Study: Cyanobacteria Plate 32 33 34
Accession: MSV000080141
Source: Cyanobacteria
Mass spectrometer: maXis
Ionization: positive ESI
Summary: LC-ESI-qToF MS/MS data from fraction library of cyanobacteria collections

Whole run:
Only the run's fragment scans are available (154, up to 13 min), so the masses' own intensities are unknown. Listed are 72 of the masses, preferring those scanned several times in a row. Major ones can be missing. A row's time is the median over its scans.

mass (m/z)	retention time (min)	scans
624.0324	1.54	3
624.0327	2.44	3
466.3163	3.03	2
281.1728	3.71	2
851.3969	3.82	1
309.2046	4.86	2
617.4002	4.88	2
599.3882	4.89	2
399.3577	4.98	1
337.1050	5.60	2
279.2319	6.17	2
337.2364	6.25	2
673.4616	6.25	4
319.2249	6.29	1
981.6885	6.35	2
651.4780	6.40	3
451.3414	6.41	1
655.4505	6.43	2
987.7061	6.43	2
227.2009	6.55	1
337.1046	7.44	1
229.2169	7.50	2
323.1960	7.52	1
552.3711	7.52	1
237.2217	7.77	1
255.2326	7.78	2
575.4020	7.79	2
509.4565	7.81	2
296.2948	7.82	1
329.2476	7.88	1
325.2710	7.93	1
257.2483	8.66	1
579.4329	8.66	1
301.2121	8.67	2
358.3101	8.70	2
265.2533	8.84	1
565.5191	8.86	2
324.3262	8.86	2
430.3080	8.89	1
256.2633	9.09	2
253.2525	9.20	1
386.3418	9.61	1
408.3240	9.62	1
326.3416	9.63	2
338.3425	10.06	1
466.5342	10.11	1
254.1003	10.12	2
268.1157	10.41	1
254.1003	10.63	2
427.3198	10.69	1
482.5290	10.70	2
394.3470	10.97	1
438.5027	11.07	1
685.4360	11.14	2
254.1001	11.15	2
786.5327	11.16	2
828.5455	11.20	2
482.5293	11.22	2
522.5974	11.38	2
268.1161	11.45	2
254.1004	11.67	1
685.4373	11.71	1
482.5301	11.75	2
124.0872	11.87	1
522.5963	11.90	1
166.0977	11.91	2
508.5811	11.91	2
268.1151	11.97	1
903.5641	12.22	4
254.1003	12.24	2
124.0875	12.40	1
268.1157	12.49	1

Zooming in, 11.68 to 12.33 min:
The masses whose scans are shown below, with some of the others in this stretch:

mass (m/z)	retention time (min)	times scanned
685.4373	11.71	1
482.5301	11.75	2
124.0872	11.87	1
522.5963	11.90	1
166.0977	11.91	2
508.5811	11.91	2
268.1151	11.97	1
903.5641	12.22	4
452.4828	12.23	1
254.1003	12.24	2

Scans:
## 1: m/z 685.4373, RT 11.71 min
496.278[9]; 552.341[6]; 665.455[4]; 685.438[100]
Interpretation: Ion formula probably C42H63NaO4P+. Another ion of the same compound would help confirm this.

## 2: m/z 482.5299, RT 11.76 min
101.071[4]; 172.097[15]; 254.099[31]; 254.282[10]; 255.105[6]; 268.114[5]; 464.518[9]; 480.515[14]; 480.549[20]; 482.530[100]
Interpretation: Losses from the precursor: H2O to 464.518. By mass alone: 101.071 C4H9N2O+.

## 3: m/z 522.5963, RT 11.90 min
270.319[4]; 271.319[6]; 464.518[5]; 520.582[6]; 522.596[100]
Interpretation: The ion is C36H76N+.

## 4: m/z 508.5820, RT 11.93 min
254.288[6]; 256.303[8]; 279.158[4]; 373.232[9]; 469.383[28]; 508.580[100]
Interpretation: Ion formula probably C35H74N+.

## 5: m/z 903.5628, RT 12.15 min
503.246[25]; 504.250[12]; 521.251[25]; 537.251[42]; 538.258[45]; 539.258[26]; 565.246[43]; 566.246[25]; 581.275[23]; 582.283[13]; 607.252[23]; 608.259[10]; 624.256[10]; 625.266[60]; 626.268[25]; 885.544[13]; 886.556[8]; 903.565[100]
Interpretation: C55H75N4O7+; most likely C55H74N4O7 as [M+H]+. No structure assigned. Confidence 0.71.
Ranked candidates for C55H74N4O7 [M+H]+: 0.52 C=Cc1c(C)c2cc3nc(c4c5nc(cc6[nH]c(cc1[nH]2)c(C)c6CC)C(C)=C5C(=O)OC4(O)C(=O)OC)C(CCC(=O)OCC=C(C)CCCC(C)CCCC(C)CCCC(C)C)C3C; 0.48 something else
Peak assignments: 537.251: C32H33N4O4+; 539.258: C38H35O3+; 565.246: C33H33N4O5+; 581.275: C34H37N4O5+; 582.283: C36H40NO6+; 607.252: C35H35N4O6+; 608.259: C35H36N4O6+•; 624.256: C35H36N4O7+•; 625.266: C35H37N4O7+; 886.556: C55H74N4O6+•; 903.565: C55H75N4O7+ (precursor)

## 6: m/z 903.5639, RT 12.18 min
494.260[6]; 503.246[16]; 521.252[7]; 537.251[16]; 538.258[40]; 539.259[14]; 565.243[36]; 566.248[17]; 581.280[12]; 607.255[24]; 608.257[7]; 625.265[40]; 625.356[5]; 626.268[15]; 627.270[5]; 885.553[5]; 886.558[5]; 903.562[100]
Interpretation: C55H75N4O7+; most likely C55H74N4O7 as [M+H]+. No structure assigned. Confidence 0.71.
Ranked candidates for C55H74N4O7 [M+H]+: 0.52 C=Cc1c(C)c2cc3nc(c4c5nc(cc6[nH]c(cc1[nH]2)c(C)c6CC)C(C)=C5C(=O)OC4(O)C(=O)OC)C(CCC(=O)OCC=C(C)CCCC(C)CCCC(C)CCCC(C)C)C3C; 0.48 something else
Peak assignments: 494.260: C35H32N3+; 537.251: C32H33N4O4+; 565.243: C33H33N4O5+; 581.280: C36H39NO6+•; 607.255: C35H35N4O6+; 625.265: C35H37N4O7+; 885.553: C55H73N4O6+ (loss of H2O); 886.558: C55H74N4O6+•; 903.562: C55H75N4O7+ (precursor)

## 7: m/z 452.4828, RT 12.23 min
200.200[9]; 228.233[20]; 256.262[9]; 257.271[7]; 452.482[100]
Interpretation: Tentatively N-hexadecyltetradecanamide, CCCCCCCCCCCCCCCCNC(=O)CCCCCCCCCCCCC or a related isomer (C30H61NO, [M+H]+). Confidence 0.52.
Ranked candidates for C30H61NO [M+H]+: 0.27 N-hexadecyltetradecanamide, CCCCCCCCCCCCCCCCNC(=O)CCCCCCCCCCCCC; 0.18 N-octadecyldodecanamide, CCCCCCCCCCCCCCCCCCNC(=O)CCCCCCCCCCC; 0.09 N-tetradecylhexadecanamide, CCCCCCCCCCCCCCCC(=O)NCCCCCCCCCCCCCC; 0.46 something else
Peak assignments: 200.200: C12H26NO+; 228.233: C14H30NO+; 256.262: C16H34NO+; 452.482: C30H62NO+ (precursor)

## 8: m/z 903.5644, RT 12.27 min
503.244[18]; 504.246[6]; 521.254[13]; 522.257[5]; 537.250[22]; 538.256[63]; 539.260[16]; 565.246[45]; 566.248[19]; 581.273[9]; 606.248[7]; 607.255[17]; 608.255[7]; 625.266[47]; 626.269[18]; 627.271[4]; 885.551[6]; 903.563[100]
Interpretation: Ion formula probably C55H75N4O7+. A better scan would help confirm this. Confidence 0.75.
Ranked candidates for C55H74N4O7 [M+H]+: 0.16 C=Cc1c(C)c2cc3nc(c4c5nc(cc6[nH]c(cc1[nH]2)c(C)c6CC)C(C)=C5C(=O)OC4(O)C(=O)OC)C(CCC(=O)OCC=C(C)CCCC(C)CCCC(C)CCCC(C)C)C3C; 0.84 something else
Peak assignments: 537.250: C32H33N4O4+; 565.246: C33H33N4O5+; 581.273: C34H37N4O5+; 606.248: C37H36NO7+; 607.255: C35H35N4O6+; 608.255: C36H36N2O7+•; 625.266: C35H37N4O7+; 885.551: C55H73N4O6+ (loss of H2O); 903.563: C55H75N4O7+ (precursor)

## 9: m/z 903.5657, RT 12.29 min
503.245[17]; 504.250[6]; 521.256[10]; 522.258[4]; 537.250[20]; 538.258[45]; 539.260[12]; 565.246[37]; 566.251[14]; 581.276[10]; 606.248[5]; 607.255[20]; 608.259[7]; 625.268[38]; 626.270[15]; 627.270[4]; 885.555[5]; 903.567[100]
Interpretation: C55H75N4O7+; most likely C55H74N4O7 as [M+H]+. No structure assigned. Confidence 0.72.
Ranked candidates for C55H74N4O7 [M+H]+: 0.53 C=Cc1c(C)c2cc3nc(c4c5nc(cc6[nH]c(cc1[nH]2)c(C)c6CC)C(C)=C5C(=O)OC4(O)C(=O)OC)C(CCC(=O)OCC=C(C)CCCC(C)CCCC(C)CCCC(C)C)C3C; 0.47 something else
Peak assignments: 537.250: C32H33N4O4+; 565.246: C33H33N4O5+; 581.276: C34H37N4O5+; 606.248: C37H36NO7+; 607.255: C35H35N4O6+; 625.268: C35H37N4O7+; 885.555: C55H73N4O6+ (loss of H2O); 903.567: C55H75N4O7+ (precursor)

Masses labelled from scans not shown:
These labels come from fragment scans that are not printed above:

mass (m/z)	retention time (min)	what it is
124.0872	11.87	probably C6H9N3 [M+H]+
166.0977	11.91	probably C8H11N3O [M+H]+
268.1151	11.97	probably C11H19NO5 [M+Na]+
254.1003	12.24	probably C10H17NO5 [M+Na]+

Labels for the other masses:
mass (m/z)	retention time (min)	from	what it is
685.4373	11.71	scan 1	tentatively C42H63NaO4P+
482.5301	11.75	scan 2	unlabelled
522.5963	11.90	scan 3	probably C36H76N+
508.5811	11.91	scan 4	tentatively C35H74N+
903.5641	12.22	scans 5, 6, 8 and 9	probably C55H74N4O7 [M+H]+
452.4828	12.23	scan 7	tentatively N-hexadecyltetradecanamide or an isomer, C30H61NO [M+H]+